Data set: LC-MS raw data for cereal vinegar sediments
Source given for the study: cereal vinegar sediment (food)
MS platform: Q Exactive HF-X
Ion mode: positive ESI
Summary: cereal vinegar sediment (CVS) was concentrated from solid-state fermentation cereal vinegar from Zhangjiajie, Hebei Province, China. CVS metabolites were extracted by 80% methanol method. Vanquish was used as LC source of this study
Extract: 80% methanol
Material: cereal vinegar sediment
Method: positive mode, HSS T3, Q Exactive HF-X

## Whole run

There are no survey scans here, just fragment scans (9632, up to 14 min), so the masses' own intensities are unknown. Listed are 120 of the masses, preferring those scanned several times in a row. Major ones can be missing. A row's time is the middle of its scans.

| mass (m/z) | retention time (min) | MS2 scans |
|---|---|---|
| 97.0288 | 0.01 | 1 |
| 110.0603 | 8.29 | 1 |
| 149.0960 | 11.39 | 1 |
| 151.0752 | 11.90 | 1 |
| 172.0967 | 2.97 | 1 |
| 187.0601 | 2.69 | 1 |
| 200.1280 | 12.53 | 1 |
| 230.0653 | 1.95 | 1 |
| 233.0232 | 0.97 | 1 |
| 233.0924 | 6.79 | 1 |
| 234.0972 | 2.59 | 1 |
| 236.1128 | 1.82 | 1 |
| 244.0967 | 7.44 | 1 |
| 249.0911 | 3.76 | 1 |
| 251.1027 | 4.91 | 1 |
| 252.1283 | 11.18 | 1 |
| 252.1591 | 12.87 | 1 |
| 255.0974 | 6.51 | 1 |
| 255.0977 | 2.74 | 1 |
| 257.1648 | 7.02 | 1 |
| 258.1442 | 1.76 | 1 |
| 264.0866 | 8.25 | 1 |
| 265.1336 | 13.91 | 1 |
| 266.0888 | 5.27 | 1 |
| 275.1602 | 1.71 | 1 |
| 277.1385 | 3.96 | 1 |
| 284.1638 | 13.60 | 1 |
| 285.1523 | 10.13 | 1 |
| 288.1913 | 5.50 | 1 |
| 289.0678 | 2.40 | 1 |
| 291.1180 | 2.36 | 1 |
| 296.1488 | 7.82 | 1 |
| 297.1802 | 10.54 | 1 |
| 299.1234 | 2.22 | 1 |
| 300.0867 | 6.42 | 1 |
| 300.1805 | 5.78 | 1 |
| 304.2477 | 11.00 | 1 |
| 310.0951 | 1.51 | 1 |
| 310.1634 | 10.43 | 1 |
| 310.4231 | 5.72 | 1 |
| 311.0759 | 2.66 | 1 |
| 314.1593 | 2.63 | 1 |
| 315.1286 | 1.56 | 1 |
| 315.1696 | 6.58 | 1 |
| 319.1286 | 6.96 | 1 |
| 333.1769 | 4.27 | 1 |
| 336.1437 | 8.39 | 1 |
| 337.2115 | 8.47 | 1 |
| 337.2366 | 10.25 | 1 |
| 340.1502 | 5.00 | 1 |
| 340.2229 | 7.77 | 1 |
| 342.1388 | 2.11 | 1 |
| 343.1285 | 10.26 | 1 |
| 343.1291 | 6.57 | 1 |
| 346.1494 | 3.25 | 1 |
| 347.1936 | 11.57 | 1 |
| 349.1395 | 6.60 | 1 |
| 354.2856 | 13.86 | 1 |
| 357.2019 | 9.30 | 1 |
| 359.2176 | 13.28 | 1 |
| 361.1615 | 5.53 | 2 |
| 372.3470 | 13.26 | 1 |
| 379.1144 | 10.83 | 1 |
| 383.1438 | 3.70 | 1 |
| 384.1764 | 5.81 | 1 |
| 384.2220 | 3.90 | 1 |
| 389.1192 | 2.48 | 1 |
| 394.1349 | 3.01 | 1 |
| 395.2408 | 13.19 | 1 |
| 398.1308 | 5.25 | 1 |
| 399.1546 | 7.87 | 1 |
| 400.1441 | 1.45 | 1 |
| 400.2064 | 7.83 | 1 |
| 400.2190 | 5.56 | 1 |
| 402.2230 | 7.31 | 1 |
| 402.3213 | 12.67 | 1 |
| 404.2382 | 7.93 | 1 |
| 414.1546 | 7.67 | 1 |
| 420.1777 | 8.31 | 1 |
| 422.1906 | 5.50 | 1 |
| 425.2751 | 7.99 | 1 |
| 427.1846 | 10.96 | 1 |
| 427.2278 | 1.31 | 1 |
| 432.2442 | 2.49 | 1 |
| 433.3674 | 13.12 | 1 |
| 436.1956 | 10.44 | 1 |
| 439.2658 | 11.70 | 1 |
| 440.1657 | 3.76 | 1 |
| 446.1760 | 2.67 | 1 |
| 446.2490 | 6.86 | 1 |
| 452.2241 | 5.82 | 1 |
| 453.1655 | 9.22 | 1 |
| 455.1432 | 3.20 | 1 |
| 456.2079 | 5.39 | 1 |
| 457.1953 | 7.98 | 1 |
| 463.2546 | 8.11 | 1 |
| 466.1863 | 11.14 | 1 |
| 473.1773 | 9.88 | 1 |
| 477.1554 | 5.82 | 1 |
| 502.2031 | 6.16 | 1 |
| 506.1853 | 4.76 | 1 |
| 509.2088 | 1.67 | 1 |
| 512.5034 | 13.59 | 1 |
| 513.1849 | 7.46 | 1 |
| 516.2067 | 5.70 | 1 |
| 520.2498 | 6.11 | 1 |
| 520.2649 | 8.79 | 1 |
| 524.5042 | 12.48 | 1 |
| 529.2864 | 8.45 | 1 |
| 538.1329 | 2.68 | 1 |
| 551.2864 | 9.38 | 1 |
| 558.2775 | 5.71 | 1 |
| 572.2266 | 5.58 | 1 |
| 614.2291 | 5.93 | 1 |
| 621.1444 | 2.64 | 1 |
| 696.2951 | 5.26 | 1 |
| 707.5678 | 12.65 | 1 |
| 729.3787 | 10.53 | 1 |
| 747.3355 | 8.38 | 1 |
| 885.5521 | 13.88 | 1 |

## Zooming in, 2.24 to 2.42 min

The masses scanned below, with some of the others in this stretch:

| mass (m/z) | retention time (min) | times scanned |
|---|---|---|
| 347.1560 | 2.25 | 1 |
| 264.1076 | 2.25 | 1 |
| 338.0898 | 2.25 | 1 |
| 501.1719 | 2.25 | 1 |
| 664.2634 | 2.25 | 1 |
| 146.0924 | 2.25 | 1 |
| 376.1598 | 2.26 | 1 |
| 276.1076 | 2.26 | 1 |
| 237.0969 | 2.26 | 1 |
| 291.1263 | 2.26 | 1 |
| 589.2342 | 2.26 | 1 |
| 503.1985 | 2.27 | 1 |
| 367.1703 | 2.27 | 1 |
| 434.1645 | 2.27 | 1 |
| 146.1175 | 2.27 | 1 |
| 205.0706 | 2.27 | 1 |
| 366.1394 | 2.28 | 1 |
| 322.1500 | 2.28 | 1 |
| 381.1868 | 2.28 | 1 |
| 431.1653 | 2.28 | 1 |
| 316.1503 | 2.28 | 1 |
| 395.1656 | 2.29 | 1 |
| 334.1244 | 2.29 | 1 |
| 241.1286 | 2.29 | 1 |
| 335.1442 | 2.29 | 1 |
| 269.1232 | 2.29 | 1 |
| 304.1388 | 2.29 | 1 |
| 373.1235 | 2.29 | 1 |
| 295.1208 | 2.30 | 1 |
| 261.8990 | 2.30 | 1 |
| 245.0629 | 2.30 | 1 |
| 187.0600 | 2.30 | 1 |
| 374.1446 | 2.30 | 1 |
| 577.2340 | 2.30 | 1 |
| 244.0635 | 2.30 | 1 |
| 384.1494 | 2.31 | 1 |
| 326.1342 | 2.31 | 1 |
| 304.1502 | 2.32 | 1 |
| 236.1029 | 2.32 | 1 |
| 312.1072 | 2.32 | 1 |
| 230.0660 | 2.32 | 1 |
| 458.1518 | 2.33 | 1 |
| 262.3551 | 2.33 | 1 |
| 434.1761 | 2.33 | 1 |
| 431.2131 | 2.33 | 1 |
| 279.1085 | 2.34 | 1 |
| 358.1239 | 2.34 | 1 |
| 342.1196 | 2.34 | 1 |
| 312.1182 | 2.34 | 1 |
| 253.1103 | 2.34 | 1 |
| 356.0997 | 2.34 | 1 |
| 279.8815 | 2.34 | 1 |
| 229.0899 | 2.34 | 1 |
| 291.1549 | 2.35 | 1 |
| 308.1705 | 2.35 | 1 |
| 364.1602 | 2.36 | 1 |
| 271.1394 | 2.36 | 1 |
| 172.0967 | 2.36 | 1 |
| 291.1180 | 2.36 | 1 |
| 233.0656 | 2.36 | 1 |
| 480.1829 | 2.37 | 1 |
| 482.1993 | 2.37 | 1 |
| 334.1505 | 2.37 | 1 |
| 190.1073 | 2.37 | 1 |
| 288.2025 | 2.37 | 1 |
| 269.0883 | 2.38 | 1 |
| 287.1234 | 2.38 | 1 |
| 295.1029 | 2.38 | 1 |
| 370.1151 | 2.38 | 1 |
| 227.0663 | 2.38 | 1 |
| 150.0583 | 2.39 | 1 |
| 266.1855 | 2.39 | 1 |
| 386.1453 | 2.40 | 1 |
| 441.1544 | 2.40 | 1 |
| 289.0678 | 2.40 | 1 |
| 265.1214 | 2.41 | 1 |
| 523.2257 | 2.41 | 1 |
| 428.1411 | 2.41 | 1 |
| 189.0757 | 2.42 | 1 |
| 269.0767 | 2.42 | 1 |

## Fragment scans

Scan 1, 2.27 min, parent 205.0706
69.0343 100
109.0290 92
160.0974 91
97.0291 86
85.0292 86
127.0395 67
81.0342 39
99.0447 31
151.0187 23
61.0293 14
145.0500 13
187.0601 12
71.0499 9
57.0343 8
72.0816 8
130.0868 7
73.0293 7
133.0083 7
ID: Composition C8H13O6+; not identified further. Estimated probability 1.00.
Assigned peaks: 57.0343 = C3H5O+; 61.0293 = C2H5O2+; 69.0343 = C4H5O+; 71.0499 = C4H7O+; 73.0293 = C3H5O2+; 81.0342 = C5H5O+; 85.0292 = C4H5O2+; 97.0291 = C5H5O2+; 99.0447 = C5H7O2+; 109.0290 = C6H5O2+; 127.0395 = C6H7O3+ (C2H6O3 lost); 145.0500 = C6H9O4+ (C2H4O2 lost); 187.0601 = C8H11O5+ (H2O lost)

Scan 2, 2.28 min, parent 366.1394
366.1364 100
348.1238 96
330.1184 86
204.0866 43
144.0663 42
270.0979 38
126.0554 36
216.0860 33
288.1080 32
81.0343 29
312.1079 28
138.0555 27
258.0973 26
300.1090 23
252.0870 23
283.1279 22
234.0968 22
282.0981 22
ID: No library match. Formula: undetermined. Neutral losses: C6H10O5 to 204.0866. Small ions: 144.0663 C6H10NO3+, 138.0555 C7H8NO2+, 126.0554 C6H8NO2+, 81.0343 C5H5O+.

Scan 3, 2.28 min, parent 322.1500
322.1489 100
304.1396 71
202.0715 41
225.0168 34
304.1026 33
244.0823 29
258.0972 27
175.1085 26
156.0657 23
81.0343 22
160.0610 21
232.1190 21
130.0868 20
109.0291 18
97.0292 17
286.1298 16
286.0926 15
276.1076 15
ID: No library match. Formula: undetermined. Neutral losses: 2 H2O to 286.1298. Small ions: 160.0610 C6H10NO4+, 130.0868 C6H12NO2+, 109.0291 C6H5O2+, 97.0292 C5H5O2+, 81.0343 C5H5O+.

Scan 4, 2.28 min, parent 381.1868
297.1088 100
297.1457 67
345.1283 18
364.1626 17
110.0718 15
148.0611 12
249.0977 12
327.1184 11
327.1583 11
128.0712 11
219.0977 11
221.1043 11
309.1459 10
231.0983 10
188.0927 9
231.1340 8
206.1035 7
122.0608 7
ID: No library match. Formula: undetermined. Neutral losses: NH3 to 364.1626. Small ions: 148.0611 C5H10NO4+, 128.0712 C6H10NO2+, 122.0608 C7H8NO+, 110.0718 C5H8N3+. Commonly read as 110.0718 (histidine immonium), though other structures fit.

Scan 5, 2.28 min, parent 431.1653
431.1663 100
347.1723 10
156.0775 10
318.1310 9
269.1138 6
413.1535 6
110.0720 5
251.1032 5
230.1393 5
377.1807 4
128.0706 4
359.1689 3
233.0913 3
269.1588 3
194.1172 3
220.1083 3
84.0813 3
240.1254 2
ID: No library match. Formula: undetermined. Neutral losses: C6H10O5 to 269.1138, C6H12O6 to 251.1032. Small ions: 156.0775 C6H10N3O2+, 110.0720 C5H8N3+, 84.0813 C5H10N+. Commonly read as 110.0720 (histidine immonium), 84.0813 (lysine or pipecolate immonium), though other structures fit.

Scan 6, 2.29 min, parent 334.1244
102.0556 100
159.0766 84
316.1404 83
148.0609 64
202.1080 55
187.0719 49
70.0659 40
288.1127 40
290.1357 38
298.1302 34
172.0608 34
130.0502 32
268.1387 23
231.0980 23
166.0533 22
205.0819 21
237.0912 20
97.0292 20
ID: Ion C12H20N3O8+, likely [M+H]+ of C12H19N3O8; structure open. Estimated probability 0.95.
Assigned peaks: 70.0659 = C4H8N+; 97.0292 = C5H5O2+; 102.0556 = C4H8NO2+; 130.0502 = C5H8NO3+; 148.0609 = C5H10NO4+; 159.0766 = C6H11N2O3+; 166.0533 = C11H6N2+•; 172.0608 = C7H10NO4+; 187.0719 = C7H11N2O4+; 202.1080 = C9H16NO4+; 205.0819 = C7H13N2O5+; 231.0980 = C9H15N2O5+; 290.1357 = C11H20N3O6+ (CO2 lost)

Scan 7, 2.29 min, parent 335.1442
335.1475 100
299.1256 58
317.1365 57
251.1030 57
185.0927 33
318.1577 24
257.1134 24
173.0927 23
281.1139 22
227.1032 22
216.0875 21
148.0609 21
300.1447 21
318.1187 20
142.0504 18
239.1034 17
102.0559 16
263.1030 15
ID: Best ion formula, uncertain: C13H23N2O8+. Estimated probability 0.52.
Assigned peaks: 102.0559 = C4H8NO2+; 142.0504 = C6H8NO3+; 148.0609 = C5H10NO4+; 173.0927 = C7H13N2O3+; 185.0927 = C8H13N2O3+; 216.0875 = C9H14NO5+; 227.1032 = C10H15N2O4+; 239.1034 = C11H15N2O4+; 251.1030 = C12H15N2O4+; 257.1134 = C11H17N2O5+ (C2H6O3 lost); 263.1030 = C13H15N2O4+; 281.1139 = C13H17N2O5+ (3 H2O lost); 299.1256 = C13H19N2O6+ (2 H2O lost); 317.1365 = C13H21N2O7+ (H2O lost); 318.1187 = C13H20NO8+ (NH3 lost); 335.1475 = C13H23N2O8+ (precursor)

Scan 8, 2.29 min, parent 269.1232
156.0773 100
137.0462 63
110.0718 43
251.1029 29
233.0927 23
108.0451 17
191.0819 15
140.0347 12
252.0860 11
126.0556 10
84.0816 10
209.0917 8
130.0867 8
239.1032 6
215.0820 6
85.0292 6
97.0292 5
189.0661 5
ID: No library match. Formula: undetermined. Small ions: 156.0773 C6H10N3O2+, 140.0347 C6H6NO3+, 137.0462 C5H5N4O+, 130.0867 C6H12NO2+, 126.0556 C6H8NO2+, 110.0718 C5H8N3+, 108.0451 C6H6NO+, 97.0292 C5H5O2+, 85.0292 C4H5O2+, 84.0816 C5H10N+. Commonly read as 110.0718 (histidine immonium), though other structures fit.

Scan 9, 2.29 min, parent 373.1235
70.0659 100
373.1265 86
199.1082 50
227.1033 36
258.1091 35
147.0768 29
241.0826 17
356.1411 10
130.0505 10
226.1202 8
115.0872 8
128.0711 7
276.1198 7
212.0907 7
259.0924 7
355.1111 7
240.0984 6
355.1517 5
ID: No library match. Formula: undetermined. Neutral losses: C5H8O4 to 241.0826. Small ions: 147.0768 C5H11N2O3+, 130.0505 C5H8NO3+, 128.0711 C6H10NO2+, 115.0872 C5H11N2O+, 70.0659 C4H8N+. Commonly read as 70.0659 (proline immonium), though other structures fit.

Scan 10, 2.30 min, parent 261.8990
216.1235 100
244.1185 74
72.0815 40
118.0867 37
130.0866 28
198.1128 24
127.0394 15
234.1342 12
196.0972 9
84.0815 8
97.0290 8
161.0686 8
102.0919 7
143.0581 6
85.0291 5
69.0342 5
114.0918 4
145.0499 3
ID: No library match. Formula: undetermined.

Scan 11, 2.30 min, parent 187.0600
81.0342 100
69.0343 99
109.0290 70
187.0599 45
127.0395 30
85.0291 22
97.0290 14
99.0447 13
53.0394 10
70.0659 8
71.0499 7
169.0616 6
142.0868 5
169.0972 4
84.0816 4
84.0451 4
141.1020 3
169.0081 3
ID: Composition C8H11O5+; not identified further. Estimated probability 1.00.
Candidates for C8H12O6 [M+H-H2O]+, with the chance of each: CC(=O)OC1C(O)C2COC(O2)C1O: 24%; CC(=O)OC1C2OCC(O2)C(O)C1O: 23%; none of these: 53%
Assigned peaks: 53.0394 = C4H5+; 69.0343 = C4H5O+; 71.0499 = C4H7O+; 81.0342 = C5H5O+; 85.0291 = C4H5O2+; 97.0290 = C5H5O2+ (C3H6O3 lost); 99.0447 = C5H7O2+ (C3H4O3 lost); 109.0290 = C6H5O2+ (C2H6O3 lost); 127.0395 = C6H7O3+ (C2H4O2 lost); 187.0599 = C8H11O5+ (precursor)

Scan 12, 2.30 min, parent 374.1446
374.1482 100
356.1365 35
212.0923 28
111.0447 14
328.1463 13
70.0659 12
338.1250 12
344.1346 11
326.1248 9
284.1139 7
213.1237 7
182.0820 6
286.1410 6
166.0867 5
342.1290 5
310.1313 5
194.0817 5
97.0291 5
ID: Best ion formula, uncertain: C16H24NO9+. Estimated probability 0.72.
Assigned peaks: 70.0659 = C4H8N+; 97.0291 = C5H5O2+; 111.0447 = C6H7O2+; 166.0867 = C9H12NO2+; 182.0820 = C9H12NO3+; 194.0817 = C10H12NO3+; 212.0923 = C10H14NO4+; 284.1139 = C13H18NO6+ (C3H6O3 lost); 326.1248 = C15H20NO7+ (CH4O2 lost); 338.1250 = C16H20NO7+ (2 H2O lost); 344.1346 = C15H22NO8+ (CH2O lost); 356.1365 = C16H22NO8+ (H2O lost); 374.1482 = C16H24NO9+ (precursor)

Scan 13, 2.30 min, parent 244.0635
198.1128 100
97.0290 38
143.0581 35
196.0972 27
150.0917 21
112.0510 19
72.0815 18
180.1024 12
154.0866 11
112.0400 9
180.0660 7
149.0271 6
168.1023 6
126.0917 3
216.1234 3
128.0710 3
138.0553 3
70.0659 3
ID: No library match. Formula: undetermined. Small ions: 154.0866 C8H12NO2+, 150.0917 C9H12NO+, 112.0400 C5H6NO2+, 97.0290 C5H5O2+, 72.0815 C4H10N+.

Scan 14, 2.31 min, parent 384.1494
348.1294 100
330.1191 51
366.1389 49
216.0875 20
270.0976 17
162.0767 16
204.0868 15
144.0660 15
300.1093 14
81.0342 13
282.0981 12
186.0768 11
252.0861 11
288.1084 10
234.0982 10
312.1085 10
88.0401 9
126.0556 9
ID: Ion C14H26NO11+, likely [M+H]+ of C14H25NO11; structure open. Estimated probability 0.98.
Assigned peaks: 81.0342 = C5H5O+; 88.0401 = C3H6NO2+; 126.0556 = C6H8NO2+; 144.0660 = C6H10NO3+; 162.0767 = C6H12NO4+; 186.0768 = C8H12NO4+; 204.0868 = C8H14NO5+; 216.0875 = C9H14NO5+; 234.0982 = C9H16NO6+; 270.0976 = C12H16NO6+; 282.0981 = C13H16NO6+; 288.1084 = C12H18NO7+; 300.1093 = C13H18NO7+; 312.1085 = C14H18NO7+; 330.1191 = C14H20NO8+ (3 H2O lost); 348.1294 = C14H22NO9+ (2 H2O lost)

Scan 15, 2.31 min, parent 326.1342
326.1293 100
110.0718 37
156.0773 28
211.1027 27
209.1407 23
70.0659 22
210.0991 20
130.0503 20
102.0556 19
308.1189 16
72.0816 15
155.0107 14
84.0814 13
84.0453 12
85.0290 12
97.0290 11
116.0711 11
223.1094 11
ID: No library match. Formula: undetermined. Small ions: 156.0773 C6H10N3O2+, 130.0503 C5H8NO3+, 116.0711 C5H10NO2+, 110.0718 C5H8N3+, 102.0556 C4H8NO2+, 97.0290 C5H5O2+, 85.0290 C4H5O2+, 84.0814 C5H10N+, 84.0453 C4H6NO+, 72.0816 C4H10N+, 70.0659 C4H8N+. Commonly read as 110.0718 (histidine immonium), 84.0814 (lysine or pipecolate immonium), 84.0453 (glutamate or glutamine fragment), though other structures fit.

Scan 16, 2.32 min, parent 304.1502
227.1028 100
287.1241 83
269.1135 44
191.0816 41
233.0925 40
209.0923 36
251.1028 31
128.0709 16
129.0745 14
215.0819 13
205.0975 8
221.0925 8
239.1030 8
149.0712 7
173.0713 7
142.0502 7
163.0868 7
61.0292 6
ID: Ion C12H22N3O6+, likely [M+NH4]+ of C12H18N2O6; structure open. Estimated probability 0.96.
Assigned peaks: 61.0292 = C2H5O2+; 128.0709 = C6H10NO2+; 142.0502 = C6H8NO3+; 149.0712 = C8H9N2O+; 163.0868 = C9H11N2O+; 173.0713 = C10H9N2O+; 191.0816 = C10H11N2O2+; 205.0975 = C11H13N2O2+; 209.0923 = C10H13N2O3+; 215.0819 = C12H11N2O2+; 221.0925 = C11H13N2O3+; 227.1028 = C10H15N2O4+ (C2H7NO2 lost); 233.0925 = C12H13N2O3+; 239.1030 = C11H15N2O4+; 251.1028 = C12H15N2O4+ (2 H2O + NH3 lost); 269.1135 = C12H17N2O5+ (H2O + NH3 lost); 287.1241 = C12H19N2O6+ (NH3 lost)

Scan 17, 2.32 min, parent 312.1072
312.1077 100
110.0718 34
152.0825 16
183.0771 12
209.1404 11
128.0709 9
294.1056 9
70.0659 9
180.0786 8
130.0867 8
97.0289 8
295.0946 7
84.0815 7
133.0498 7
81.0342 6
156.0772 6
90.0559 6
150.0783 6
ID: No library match. Formula: undetermined. Small ions: 156.0772 C6H10N3O2+, 152.0825 C7H10N3O+, 150.0783 C6H8N5+, 130.0867 C6H12NO2+, 128.0709 C6H10NO2+, 110.0718 C5H8N3+, 97.0289 C5H5O2+, 90.0559 C3H8NO2+, 84.0815 C5H10N+, 81.0342 C5H5O+, 70.0659 C4H8N+. Commonly read as 110.0718 (histidine immonium), 84.0815 (lysine or pipecolate immonium), 70.0659 (proline immonium), though other structures fit.

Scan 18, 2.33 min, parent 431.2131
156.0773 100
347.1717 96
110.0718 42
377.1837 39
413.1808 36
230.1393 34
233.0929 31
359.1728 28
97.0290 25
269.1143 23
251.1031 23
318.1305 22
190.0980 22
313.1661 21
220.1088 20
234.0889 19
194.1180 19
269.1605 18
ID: Ion C18H31N4O8+, likely [M+H]+ of C18H30N4O8; structure open. Estimated probability 0.91. Likely class: Carboxylic acids and derivatives.
Candidates for C18H30N4O8 [M+H]+, with the chance of each: CC(C)CC(NCC(=O)C(O)C(O)C(O)CO)C(=O)NC(Cc1cnc[nH]1)C(=O)O (in silico): 6%; CCC(C)C(NCC(=O)C(O)C(O)C(O)CO)C(=O)NC(Cc1cnc[nH]1)C(=O)O (in silico): 4%; none of these: 90%
Assigned peaks: 97.0290 = C5H5O2+; 110.0718 = C5H8N3+; 156.0773 = C6H10N3O2+; 190.0980 = C10H12N3O+; 194.1180 = C11H16NO2+; 220.1088 = C11H14N3O2+; 230.1393 = C11H20NO4+; 233.0929 = C12H13N2O3+; 234.0889 = C11H12N3O3+; 251.1031 = C12H15N2O4+; 269.1143 = C12H17N2O5+; 269.1605 = C11H25O7+; 313.1661 = C16H25O6+; 318.1305 = C12H20N3O7+; 347.1717 = C16H27O8+ (C2H4N4 lost); 377.1837 = C18H25N4O5+ (3 H2O lost); 413.1808 = C18H27N3O8+•

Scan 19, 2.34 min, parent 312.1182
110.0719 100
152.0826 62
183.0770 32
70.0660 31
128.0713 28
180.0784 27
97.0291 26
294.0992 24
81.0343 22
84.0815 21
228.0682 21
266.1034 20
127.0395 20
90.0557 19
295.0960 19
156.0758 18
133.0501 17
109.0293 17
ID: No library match. Formula: undetermined. Neutral losses: C5H7NO3 to 183.0770. Small ions: 152.0826 C7H10N3O+, 133.0501 C5H9O4+, 128.0713 C6H10NO2+, 127.0395 C6H7O3+, 110.0719 C5H8N3+, 109.0293 C6H5O2+, 97.0291 C5H5O2+, 90.0557 C3H8NO2+, 84.0815 C5H10N+, 81.0343 C5H5O+, 70.0660 C4H8N+. Commonly read as 110.0719 (histidine immonium), 84.0815 (lysine or pipecolate immonium), 70.0660 (proline immonium), though other structures fit.

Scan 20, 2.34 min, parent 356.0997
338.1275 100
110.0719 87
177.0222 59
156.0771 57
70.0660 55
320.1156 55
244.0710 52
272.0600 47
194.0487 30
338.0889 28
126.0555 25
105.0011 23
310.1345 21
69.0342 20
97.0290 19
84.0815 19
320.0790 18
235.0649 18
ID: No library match. Formula: undetermined. Neutral losses: C6H10O5 to 194.0487. Small ions: 156.0771 C6H10N3O2+, 126.0555 C6H8NO2+, 110.0719 C5H8N3+, 97.0290 C5H5O2+, 84.0815 C5H10N+, 70.0660 C4H8N+, 69.0342 C4H5O+. Commonly read as 110.0719 (histidine immonium), 84.0815 (lysine or pipecolate immonium), 70.0660 (proline immonium), though other structures fit.

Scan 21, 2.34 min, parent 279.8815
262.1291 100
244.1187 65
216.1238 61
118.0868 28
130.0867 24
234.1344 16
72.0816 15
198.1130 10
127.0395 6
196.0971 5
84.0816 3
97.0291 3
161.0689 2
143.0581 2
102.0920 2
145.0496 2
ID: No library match. Formula: undetermined. Small ions: 72.0816 C4H10N+.

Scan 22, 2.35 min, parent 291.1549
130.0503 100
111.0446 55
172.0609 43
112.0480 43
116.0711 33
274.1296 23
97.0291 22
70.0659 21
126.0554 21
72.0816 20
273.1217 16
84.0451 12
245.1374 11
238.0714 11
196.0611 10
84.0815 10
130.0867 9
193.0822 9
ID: Composition C12H23N2O6+; not identified further. Estimated probability 0.97. Likely class: Carboxylic acids and derivatives.
Assigned peaks: 70.0659 = C4H8N+; 72.0816 = C4H10N+; 84.0451 = C4H6NO+; 84.0815 = C5H10N+; 97.0291 = C5H5O2+; 111.0446 = C6H7O2+; 116.0711 = C5H10NO2+; 126.0554 = C6H8NO2+; 130.0503 = C5H8NO3+; 130.0867 = C6H12NO2+; 172.0609 = C7H10NO4+; 193.0822 = C6H13N2O5+ (C6H10O lost); 196.0611 = C9H10NO4+; 273.1217 = C12H19NO6+•; 274.1296 = C12H20NO6+ (NH3 lost)

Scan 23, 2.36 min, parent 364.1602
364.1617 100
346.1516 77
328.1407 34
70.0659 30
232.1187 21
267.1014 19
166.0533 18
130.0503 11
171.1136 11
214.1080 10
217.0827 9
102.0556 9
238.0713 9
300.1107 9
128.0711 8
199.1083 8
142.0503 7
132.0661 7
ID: Best formula C15H25NO9 as [M+H]+; not identified further.
Assigned peaks: 70.0659 = C4H8N+; 102.0556 = C4H8NO2+; 128.0711 = C6H10NO2+; 130.0503 = C5H8NO3+; 132.0661 = C5H10NO3+; 142.0503 = C6H8NO3+; 214.1080 = C10H16NO4+; 232.1187 = C10H18NO5+; 328.1407 = C15H22NO7+ (2 H2O lost); 346.1516 = C15H24NO8+ (H2O lost); 364.1617 = C15H26NO9+ (precursor)

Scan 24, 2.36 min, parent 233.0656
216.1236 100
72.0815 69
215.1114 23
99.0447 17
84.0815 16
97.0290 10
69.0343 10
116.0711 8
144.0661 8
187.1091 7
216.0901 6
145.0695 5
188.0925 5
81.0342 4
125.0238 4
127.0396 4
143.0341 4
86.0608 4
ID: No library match. Formula: undetermined. Small ions: 99.0447 C5H7O2+, 97.0290 C5H5O2+, 69.0343 C4H5O+.

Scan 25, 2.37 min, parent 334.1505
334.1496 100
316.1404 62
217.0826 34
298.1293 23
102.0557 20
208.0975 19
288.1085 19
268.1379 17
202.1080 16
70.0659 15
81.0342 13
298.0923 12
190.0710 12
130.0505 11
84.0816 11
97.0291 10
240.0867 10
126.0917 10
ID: Best ion formula, uncertain: C14H24NO8+. Estimated probability 0.52.
Assigned peaks: 70.0659 = C4H8N+; 81.0342 = C5H5O+; 84.0816 = C5H10N+; 97.0291 = C5H5O2+; 102.0557 = C4H8NO2+; 126.0917 = C7H12NO+; 130.0505 = C5H8NO3+; 190.0710 = C7H12NO5+; 202.1080 = C9H16NO4+; 208.0975 = C11H14NO3+; 240.0867 = C11H14NO5+; 288.1085 = C12H18NO7+ (C2H6O lost); 298.1293 = C14H20NO6+ (2 H2O lost); 316.1404 = C14H22NO7+ (H2O lost); 334.1496 = C14H24NO8+ (precursor)

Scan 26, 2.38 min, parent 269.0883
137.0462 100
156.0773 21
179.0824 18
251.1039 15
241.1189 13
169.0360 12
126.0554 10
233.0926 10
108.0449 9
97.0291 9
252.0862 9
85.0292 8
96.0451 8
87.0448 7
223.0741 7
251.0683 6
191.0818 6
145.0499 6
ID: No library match. Candidate ion formulas, none certain: C10H13N4O5+, score 0.37. Neutral losses: C5H8O4 to 137.0462. Small ions: 156.0773 C6H10N3O2+, 137.0462 C5H5N4O+, 126.0554 C6H8NO2+, 108.0449 C6H6NO+, 96.0451 C5H6NO+, 87.0448 C4H7O2+, 85.0292 C4H5O2+.

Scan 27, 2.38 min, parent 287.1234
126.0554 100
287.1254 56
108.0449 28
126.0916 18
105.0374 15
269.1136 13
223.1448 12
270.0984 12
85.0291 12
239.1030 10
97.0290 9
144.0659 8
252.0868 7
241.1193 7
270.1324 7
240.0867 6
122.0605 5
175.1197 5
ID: Composition C12H19N2O6+; not identified further. Estimated probability 1.00.
Assigned peaks: 85.0291 = C4H5O2+; 97.0290 = C5H5O2+; 108.0449 = C6H6NO+; 122.0605 = C7H8NO+; 126.0554 = C6H8NO2+; 126.0916 = C7H12NO+; 144.0659 = C6H10NO3+; 239.1030 = C11H15N2O4+ (CH4O2 lost); 241.1193 = C11H17N2O4+ (CH2O2 lost); 269.1136 = C12H17N2O5+ (H2O lost); 270.0984 = C12H16NO6+ (NH3 lost); 287.1254 = C12H19N2O6+ (precursor)

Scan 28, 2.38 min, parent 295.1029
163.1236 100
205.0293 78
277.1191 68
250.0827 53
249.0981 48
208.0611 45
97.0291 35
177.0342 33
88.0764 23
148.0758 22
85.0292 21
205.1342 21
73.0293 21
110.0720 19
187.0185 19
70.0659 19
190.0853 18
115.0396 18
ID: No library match. Formula: undetermined. Neutral losses: CH3NO to 250.0827, CH2O2 to 249.0981, C6H12O6 to 115.0396. Small ions: 115.0396 C5H7O3+, 110.0720 C5H8N3+, 97.0291 C5H5O2+, 88.0764 C4H10NO+, 85.0292 C4H5O2+, 73.0293 C3H5O2+, 70.0659 C4H8N+. Commonly read as 110.0720 (histidine immonium), 70.0659 (proline immonium), though other structures fit.

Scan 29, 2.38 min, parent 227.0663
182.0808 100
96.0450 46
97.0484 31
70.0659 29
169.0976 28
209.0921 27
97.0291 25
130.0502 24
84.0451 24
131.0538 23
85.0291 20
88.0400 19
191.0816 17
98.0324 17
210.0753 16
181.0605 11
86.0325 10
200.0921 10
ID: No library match. Formula: undetermined. Small ions: 130.0502 C5H8NO3+, 97.0291 C5H5O2+, 96.0450 C5H6NO+, 88.0400 C3H6NO2+, 85.0291 C4H5O2+, 84.0451 C4H6NO+, 70.0659 C4H8N+. Commonly read as 84.0451 (glutamate or glutamine fragment), 70.0659 (proline immonium), though other structures fit.

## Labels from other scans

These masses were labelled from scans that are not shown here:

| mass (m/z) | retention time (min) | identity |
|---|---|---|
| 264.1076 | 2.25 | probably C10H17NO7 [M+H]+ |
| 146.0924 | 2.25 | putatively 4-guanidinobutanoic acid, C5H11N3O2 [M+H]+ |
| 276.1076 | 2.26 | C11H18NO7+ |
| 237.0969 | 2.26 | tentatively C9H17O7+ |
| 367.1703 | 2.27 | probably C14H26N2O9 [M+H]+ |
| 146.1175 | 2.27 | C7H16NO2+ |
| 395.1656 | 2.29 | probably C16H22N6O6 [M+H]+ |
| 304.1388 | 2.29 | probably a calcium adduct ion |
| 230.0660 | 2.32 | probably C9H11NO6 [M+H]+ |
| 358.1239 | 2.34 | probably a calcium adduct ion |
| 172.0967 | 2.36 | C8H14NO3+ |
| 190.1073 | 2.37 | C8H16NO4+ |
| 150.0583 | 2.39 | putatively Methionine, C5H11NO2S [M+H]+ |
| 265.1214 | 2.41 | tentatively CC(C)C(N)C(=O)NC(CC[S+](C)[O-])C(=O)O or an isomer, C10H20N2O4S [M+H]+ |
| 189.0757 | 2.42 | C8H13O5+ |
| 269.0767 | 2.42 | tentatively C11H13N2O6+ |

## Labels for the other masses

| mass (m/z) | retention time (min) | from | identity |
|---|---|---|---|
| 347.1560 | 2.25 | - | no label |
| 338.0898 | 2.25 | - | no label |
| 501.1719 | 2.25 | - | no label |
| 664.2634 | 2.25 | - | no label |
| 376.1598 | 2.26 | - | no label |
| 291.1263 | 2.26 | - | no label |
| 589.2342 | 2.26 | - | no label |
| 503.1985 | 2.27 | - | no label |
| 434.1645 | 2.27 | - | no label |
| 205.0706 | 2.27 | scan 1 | C8H13O6+ |
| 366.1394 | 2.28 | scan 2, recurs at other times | no label (perhaps background, or a peak's tail) |
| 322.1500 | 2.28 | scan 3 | no label |
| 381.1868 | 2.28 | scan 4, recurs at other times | no label (perhaps background, or a peak's tail) |
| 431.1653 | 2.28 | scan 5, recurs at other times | no label (perhaps background, or a peak's tail) |
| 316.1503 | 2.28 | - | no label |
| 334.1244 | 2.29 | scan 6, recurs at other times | probably C12H19N3O8 [M+H]+ (perhaps background, or a peak's tail) |
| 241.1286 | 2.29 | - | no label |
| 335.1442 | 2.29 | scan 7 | tentatively C13H23N2O8+ |
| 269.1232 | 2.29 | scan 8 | no label |
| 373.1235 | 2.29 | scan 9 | no label |
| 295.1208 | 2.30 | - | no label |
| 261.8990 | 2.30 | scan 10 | no label |
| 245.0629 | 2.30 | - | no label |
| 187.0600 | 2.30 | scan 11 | C8H11O5+ |
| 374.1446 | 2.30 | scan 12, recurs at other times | tentatively C16H24NO9+ (perhaps background, or a peak's tail) |
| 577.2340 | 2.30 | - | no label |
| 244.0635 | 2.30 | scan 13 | no label |
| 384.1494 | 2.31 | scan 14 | probably C14H25NO11 [M+H]+ |
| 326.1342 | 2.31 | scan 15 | no label |
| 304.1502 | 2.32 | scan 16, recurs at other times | probably C12H18N2O6 [M+NH4]+ (perhaps background, or a peak's tail) |
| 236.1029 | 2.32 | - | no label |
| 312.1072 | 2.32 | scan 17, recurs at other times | no label (perhaps background, or a peak's tail) |
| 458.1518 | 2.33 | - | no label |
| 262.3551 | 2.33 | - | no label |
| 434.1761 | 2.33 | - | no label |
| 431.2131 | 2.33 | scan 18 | probably C18H30N4O8 [M+H]+ |
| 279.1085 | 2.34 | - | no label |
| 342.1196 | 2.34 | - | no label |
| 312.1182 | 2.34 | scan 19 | no label |
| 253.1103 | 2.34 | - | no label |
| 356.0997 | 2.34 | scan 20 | no label |
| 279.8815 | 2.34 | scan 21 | no label |
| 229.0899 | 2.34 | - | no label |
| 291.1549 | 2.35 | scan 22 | C12H23N2O6+ |
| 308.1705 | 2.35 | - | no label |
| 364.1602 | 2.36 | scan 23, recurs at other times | probably C15H25NO9 [M+H]+ (perhaps background, or a peak's tail) |
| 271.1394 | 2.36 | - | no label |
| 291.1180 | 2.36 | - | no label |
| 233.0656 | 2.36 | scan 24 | no label |
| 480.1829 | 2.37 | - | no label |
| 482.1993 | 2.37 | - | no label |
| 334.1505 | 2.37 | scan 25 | tentatively C14H24NO8+ |
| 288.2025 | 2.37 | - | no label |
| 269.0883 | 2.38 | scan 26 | no label |
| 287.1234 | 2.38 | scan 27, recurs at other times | C12H19N2O6+ (perhaps background, or a peak's tail) |
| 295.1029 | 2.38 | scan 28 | no label |
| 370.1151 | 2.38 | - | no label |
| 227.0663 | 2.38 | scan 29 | no label |
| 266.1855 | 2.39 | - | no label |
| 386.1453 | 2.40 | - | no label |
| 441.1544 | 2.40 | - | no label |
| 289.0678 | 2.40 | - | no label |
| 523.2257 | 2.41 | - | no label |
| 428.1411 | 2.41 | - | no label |